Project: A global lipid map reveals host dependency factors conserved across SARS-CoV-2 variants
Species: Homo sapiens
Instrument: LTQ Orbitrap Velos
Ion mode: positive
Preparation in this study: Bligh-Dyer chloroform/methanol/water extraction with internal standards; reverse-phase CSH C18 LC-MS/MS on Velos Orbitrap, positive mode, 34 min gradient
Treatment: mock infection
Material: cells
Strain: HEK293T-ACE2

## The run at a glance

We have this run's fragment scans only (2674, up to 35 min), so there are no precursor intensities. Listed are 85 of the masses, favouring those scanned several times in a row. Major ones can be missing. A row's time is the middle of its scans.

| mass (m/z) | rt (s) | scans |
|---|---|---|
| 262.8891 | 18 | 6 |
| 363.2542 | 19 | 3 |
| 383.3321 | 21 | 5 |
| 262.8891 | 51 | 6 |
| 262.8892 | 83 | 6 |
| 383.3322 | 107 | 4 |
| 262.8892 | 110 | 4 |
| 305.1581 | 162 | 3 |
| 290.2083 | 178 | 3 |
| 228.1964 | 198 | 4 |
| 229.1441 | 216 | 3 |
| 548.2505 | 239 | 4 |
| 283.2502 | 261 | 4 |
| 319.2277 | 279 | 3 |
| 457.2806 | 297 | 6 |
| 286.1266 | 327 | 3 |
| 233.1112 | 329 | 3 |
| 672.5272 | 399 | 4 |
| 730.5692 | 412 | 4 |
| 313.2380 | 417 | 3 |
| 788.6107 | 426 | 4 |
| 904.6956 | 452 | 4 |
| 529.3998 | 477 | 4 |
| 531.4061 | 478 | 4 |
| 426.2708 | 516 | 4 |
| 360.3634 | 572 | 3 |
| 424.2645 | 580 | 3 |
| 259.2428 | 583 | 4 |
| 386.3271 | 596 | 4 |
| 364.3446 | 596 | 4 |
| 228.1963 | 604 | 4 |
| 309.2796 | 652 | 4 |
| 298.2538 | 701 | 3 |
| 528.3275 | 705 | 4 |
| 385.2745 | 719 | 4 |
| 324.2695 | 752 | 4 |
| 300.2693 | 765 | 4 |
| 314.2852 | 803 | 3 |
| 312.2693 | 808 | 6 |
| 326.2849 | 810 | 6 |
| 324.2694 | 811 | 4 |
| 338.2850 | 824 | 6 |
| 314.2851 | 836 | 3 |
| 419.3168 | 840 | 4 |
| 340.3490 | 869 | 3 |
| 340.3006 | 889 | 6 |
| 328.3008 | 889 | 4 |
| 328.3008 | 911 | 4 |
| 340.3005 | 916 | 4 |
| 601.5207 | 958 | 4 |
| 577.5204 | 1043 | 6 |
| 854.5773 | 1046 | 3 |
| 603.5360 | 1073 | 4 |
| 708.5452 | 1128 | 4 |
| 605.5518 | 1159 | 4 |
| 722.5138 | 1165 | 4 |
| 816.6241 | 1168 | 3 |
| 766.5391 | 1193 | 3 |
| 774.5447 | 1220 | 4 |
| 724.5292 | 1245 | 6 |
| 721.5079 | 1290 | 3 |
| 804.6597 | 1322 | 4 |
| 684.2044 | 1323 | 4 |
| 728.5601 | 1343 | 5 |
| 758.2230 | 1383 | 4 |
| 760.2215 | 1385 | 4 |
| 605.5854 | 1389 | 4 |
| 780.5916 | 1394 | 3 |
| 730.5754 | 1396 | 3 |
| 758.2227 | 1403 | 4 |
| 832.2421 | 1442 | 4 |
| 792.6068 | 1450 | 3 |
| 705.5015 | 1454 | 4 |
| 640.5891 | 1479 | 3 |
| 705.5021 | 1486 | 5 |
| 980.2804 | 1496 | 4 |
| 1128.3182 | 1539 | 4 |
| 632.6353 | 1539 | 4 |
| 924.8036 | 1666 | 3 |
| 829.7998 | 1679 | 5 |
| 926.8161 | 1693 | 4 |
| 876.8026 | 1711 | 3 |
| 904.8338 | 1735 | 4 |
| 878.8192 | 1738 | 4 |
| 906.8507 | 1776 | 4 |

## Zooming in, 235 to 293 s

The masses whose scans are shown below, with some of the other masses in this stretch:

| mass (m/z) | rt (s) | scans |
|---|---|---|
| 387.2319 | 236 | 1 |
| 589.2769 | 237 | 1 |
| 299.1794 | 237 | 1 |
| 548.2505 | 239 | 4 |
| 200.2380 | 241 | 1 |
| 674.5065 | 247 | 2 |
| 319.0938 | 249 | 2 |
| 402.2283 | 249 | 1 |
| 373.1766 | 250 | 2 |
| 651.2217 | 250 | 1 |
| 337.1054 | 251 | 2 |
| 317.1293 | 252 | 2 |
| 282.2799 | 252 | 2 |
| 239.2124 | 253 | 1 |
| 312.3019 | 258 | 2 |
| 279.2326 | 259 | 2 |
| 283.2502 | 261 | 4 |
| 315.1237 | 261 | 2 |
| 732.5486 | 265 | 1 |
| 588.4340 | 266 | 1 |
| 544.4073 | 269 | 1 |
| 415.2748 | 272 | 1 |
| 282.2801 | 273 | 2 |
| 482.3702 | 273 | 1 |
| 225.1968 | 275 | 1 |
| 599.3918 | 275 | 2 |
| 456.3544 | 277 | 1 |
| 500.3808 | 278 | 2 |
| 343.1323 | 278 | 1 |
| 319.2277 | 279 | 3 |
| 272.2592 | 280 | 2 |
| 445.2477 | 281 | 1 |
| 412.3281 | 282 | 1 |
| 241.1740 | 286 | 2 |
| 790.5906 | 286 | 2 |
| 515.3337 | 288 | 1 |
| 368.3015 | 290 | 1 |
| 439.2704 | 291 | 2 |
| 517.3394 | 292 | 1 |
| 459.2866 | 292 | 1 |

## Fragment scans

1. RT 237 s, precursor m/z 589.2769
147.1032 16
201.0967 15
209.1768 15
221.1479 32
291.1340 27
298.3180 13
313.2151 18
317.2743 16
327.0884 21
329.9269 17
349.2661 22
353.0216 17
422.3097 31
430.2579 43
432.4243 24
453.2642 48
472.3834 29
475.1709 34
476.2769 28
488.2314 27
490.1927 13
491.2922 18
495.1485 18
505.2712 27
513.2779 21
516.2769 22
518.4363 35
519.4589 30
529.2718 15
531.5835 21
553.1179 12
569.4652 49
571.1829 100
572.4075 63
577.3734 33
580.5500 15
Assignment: Composition C30H41N2O10+; not identified further. Another ion of the same compound would help confirm this.

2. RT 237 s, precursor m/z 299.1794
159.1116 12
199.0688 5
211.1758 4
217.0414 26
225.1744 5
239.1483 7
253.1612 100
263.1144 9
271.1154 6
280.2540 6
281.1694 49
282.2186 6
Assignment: Ion formula probably C15H27N2O2S+. Another ion of the same compound would help confirm this.

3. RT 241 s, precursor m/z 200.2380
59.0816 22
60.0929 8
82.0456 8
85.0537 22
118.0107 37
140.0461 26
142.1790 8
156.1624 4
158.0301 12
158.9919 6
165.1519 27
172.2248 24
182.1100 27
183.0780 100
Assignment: Ion formula probably C13H30N+. This scan alone may not settle the call. Much of the strong signal is not assigned to this ion.

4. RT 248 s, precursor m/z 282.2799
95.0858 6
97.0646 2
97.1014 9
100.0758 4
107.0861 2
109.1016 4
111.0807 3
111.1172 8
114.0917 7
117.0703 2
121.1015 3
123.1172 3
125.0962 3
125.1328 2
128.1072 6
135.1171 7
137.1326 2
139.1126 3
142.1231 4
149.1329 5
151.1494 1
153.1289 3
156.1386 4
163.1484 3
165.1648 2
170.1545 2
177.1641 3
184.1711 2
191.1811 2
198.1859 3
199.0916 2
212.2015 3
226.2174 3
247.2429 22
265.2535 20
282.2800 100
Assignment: C18H35NO, seen as [M+H]+: FA 18:1 amide. Belongs to fatty acid amide.
Peak formulas, by exact mass: 282.2800: precursor; 265.2535: C18H33O+; 247.2429: C18H31+; 226.2174: C14H28NO+; 212.2015: C13H26NO+; 198.1859: C12H24NO+; 184.1711: C11H22NO+; 170.1545: C10H20NO+; 165.1648: C12H21+; 156.1386: C9H18NO+; 153.1289: C10H17O+; 151.1494: C11H19+; 149.1329: C11H17+; 142.1231: C8H16NO+; 139.1126: C9H15O+; 137.1326: C10H17+; 135.1171: C10H15+; 128.1072: C7H14NO+; 125.1328: C9H17+; 125.0962: C8H13O+; 123.1172: C9H15+; 121.1015: C9H13+; 114.0917: C6H12NO+; 111.1172: C8H15+; 111.0807: C7H11O+; 109.1016: C8H13+; 107.0861: C8H11+; 100.0758: C5H10NO+; 97.1014: C7H13+; 97.0646: C6H9O+; 95.0858: C7H11+

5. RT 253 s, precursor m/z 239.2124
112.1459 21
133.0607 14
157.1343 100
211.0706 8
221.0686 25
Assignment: Ion formula probably C14H27N2O+.
Peak formulas, by exact mass: 157.1343: C8H17N2O+

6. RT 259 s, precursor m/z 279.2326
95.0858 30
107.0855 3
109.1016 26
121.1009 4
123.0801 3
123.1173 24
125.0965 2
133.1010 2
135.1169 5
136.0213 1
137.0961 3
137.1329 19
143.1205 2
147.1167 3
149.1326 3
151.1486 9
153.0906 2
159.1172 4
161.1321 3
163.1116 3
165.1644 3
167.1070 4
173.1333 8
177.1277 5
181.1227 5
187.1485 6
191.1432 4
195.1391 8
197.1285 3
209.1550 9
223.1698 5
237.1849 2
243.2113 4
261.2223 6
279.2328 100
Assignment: Composition C18H31O2+; not identified further.
Peak formulas, by exact mass: 279.2328: precursor; 261.2223: C18H29O+; 243.2113: C18H27+; 237.1849: C15H25O2+; 223.1698: C14H23O2+; 209.1550: C13H21O2+; 195.1391: C12H19O2+; 191.1432: C13H19O+; 181.1227: C11H17O2+; 177.1277: C12H17O+; 167.1070: C10H15O2+; 165.1644: C12H21+; 163.1116: C11H15O+; 161.1321: C12H17+; 153.0906: C9H13O2+; 151.1486: C11H19+; 149.1326: C11H17+; 147.1167: C11H15+; 137.1329: C10H17+; 137.0961: C9H13O+; 135.1169: C10H15+; 133.1010: C10H13+; 125.0965: C8H13O+; 123.1173: C9H15+; 123.0801: C8H11O+; 121.1009: C9H13+; 109.1016: C8H13+; 107.0855: C8H11+; 95.0858: C7H11+

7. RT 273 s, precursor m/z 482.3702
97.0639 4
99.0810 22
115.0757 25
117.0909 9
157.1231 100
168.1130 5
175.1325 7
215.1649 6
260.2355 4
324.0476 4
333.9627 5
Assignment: Likely formula C24H48O8 ([M+NH4]+, ion C24H52NO8+). Class: Organooxygen compounds.
Peak formulas, by exact mass: 215.1649: C12H23O3+; 175.1325: C9H19O3+; 157.1231: C9H17O2+; 117.0909: C6H13O2+; 115.0757: C6H11O2+; 99.0810: C6H11O+
Ranked candidates for C24H48O8 [M+NH4]+: 0.18 C=CCOCC(C)OCC(C)OCC(C)OCC(C)OCC(C)OCC(C)OCC(C)O (in silico); 0.03 C=CCOC(C)COC(C)COC(C)COC(C)COC(C)COC(C)COC(C)CO (in silico); 0.79 not listed

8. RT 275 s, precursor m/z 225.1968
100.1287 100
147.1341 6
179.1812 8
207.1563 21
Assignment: Ion formula probably C13H25N2O+. This scan alone may not settle the call. Much of the strong signal is not assigned to this ion.

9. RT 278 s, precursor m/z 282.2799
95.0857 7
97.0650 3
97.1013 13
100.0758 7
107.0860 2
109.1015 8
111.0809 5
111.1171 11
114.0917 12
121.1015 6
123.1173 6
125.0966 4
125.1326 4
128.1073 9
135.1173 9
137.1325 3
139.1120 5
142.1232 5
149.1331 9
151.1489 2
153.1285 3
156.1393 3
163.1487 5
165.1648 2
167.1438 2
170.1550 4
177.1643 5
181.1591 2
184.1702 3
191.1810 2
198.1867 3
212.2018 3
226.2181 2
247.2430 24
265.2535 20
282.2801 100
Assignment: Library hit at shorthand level: FA 18:1 amide | C18H35NO | [M+H]+. Double-bond position and branching are not determined. (fatty acid amide).
Peak formulas, by exact mass: 282.2801: precursor; 265.2535: C18H33O+; 247.2430: C18H31+; 226.2181: C14H28NO+; 212.2018: C13H26NO+; 198.1867: C12H24NO+; 184.1702: C11H22NO+; 181.1591: C12H21O+; 170.1550: C10H20NO+; 167.1438: C11H19O+; 165.1648: C12H21+; 156.1393: C9H18NO+; 153.1285: C10H17O+; 151.1489: C11H19+; 149.1331: C11H17+; 142.1232: C8H16NO+; 139.1120: C9H15O+; 137.1325: C10H17+; 135.1173: C10H15+; 128.1073: C7H14NO+; 125.1326: C9H17+; 125.0966: C8H13O+; 123.1173: C9H15+; 121.1015: C9H13+; 114.0917: C6H12NO+; 111.1171: C8H15+; 111.0809: C7H11O+; 109.1015: C8H13+; 107.0860: C8H11+; 100.0758: C5H10NO+; 97.1013: C7H13+; 97.0650: C6H9O+; 95.0857: C7H11+

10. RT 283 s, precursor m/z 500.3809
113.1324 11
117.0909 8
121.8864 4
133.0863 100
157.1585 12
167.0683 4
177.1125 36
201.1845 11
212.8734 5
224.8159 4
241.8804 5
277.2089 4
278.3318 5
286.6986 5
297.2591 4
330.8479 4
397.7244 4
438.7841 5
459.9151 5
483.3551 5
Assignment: [M+NH4]+ of C24H50O9; best candidate, uncertain: CCCCCCCCOCCOCCOCCOCCOCCOCCOCCOCCO. Class: Organooxygen compounds. This scan alone may not settle the call.
Peak formulas, by exact mass: 483.3551: C24H51O9+; 177.1125: C8H17O4+; 157.1585: C10H21O+; 133.0863: C6H13O3+; 117.0909: C6H13O2+; 113.1324: C8H17+
Ranked candidates for C24H50O9 [M+NH4]+: 0.61 CCCCCCCCOCCOCCOCCOCCOCCOCCOCCOCCO; 0.03 CCCCCCCCC(O)COCCOCCOCCOCCOCCOCCOCCO; 0.36 not listed

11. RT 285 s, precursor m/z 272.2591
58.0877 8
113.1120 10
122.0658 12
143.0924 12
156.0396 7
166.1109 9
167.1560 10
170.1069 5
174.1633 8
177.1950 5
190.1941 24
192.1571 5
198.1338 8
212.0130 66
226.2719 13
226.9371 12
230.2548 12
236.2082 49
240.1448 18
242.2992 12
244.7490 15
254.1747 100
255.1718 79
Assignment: Ion formula probably C16H34NO2+. Much of the strong signal is not assigned to this ion.

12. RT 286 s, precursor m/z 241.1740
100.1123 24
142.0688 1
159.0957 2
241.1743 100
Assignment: Likely N,N'-Dicyclohexylthiourea, S=C(NC1CCCCC1)NC1CCCCC1 (C13H24N2S, [M+H]+). Class: Thioureas.
Peak formulas, by exact mass: 241.1743: precursor; 159.0957: C7H15N2S+ (*NC(=S)NC1CCCCC1); 142.0688: C7H12NS+ (*C(=S)NC1CCCCC1); 100.1123: C6H14N+ (*NC1CCCCC1)
Ranked candidates for C13H24N2S [M+H]+: 0.83 N,N'-Dicyclohexylthiourea, S=C(NC1CCCCC1)NC1CCCCC1; 0.17 not listed

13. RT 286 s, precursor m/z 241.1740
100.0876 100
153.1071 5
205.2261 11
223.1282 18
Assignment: Composition C13H25N2S+; not identified further. This scan alone may not settle the call. Much of the strong signal is not assigned to this ion.

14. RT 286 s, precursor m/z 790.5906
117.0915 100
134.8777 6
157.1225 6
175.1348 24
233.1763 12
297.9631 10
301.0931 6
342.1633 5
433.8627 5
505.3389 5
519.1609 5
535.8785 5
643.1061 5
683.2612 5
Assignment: Likely CC(O)COC(C)COC(C)COC(C)COC(C)COC(C)COC(C)COC(C)COC(C)COC(C)COC(C)COC(C)COC(C)CO (C39H80O14, [M+NH4]+). Class: Organooxygen compounds. This scan alone may not settle the call.
Peak formulas, by exact mass: 301.0931: C13H17O8+; 233.1763: C12H25O4+; 157.1225: C9H17O2+; 117.0915: C6H13O2+
Ranked candidates for C39H80O14 [M+NH4]+: 0.71 CC(O)COC(C)COC(C)COC(C)COC(C)COC(C)COC(C)COC(C)COC(C)COC(C)COC(C)COC(C)COC(C)CO; 0.29 not listed

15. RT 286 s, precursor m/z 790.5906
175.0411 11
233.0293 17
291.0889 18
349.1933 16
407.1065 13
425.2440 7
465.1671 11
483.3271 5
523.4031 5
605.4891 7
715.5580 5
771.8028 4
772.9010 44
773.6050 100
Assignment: Composition C39H84NO14+; not identified further. This scan alone may not settle the call. Much of the strong signal is not assigned to this ion.

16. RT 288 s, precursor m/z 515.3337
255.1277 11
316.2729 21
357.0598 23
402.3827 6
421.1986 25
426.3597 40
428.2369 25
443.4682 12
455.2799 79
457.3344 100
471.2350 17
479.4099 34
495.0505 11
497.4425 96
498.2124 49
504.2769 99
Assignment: Composition C26H47N2O8+; not identified further. Another ion of the same compound would help confirm this. Much of the strong signal is not assigned to this ion.

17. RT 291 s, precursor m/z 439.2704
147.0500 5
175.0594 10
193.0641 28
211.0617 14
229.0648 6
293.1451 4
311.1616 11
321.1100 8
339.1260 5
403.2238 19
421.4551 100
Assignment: Composition C24H39O7+; not identified further. This scan alone may not settle the call. Much of the strong signal is not assigned to this ion.

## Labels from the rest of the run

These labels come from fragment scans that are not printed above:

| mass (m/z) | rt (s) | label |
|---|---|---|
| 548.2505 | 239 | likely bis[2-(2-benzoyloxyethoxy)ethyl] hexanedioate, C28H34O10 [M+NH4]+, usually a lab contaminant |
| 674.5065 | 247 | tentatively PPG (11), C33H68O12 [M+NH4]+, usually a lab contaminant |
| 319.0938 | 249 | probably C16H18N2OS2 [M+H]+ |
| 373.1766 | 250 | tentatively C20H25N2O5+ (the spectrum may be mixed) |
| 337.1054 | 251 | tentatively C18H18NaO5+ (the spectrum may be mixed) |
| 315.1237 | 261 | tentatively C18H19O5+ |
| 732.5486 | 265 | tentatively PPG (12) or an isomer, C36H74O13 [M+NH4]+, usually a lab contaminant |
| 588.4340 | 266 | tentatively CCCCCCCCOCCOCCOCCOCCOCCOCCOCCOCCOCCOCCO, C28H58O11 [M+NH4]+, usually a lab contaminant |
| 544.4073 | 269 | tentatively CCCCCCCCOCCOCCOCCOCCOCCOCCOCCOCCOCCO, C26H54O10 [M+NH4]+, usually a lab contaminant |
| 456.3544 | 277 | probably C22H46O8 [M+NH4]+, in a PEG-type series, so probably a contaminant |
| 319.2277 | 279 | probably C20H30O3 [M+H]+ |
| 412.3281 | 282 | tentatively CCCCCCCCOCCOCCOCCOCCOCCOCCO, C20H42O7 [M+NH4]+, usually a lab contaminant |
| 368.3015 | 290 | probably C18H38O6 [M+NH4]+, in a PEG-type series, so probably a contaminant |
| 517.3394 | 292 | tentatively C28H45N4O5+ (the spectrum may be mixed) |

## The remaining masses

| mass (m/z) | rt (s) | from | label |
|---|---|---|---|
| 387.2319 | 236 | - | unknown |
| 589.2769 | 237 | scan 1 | probably C30H41N2O10+ |
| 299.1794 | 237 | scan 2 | tentatively C15H27N2O2S+ |
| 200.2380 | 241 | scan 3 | tentatively C13H30N+ (the spectrum may be mixed) |
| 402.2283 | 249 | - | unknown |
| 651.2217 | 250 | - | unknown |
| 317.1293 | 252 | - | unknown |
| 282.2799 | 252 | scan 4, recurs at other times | putatively FA 18:1 amide, C18H35NO [M+H]+, usually a lab contaminant (perhaps background, or a peak's tail) |
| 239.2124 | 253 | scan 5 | tentatively C14H27N2O+ |
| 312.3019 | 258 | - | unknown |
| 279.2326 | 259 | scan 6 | C18H31O2+ |
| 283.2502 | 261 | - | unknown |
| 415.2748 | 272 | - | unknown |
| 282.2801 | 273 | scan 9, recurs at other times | putatively FA 18:1 amide, C18H35NO [M+H]+, usually a lab contaminant (perhaps background, or a peak's tail) |
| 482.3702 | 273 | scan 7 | probably C24H48O8 [M+NH4]+ |
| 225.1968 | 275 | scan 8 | tentatively C13H25N2O+ (the spectrum may be mixed) |
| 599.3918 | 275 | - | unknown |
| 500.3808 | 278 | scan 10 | tentatively CCCCCCCCOCCOCCOCCOCCOCCOCCOCCOCCO, C24H50O9 [M+NH4]+, usually a lab contaminant |
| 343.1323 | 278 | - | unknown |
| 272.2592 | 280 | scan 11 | tentatively C16H34NO2+ (the spectrum may be mixed) |
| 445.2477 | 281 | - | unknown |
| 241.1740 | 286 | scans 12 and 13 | likely N,N'-Dicyclohexylthiourea, C13H24N2S [M+H]+, usually a lab contaminant |
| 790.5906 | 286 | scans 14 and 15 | likely CC(O)COC(C)COC(C)COC(C)COC(C)COC(C)COC(C)COC(C)COC(C)COC(C)COC(C)COC(C)COC(C)CO, C39H80O14 [M+NH4]+, usually a lab contaminant |
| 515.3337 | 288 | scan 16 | probably C26H47N2O8+ (the spectrum may be mixed) |
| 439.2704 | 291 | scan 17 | probably C24H39O7+ (the spectrum may be mixed) |
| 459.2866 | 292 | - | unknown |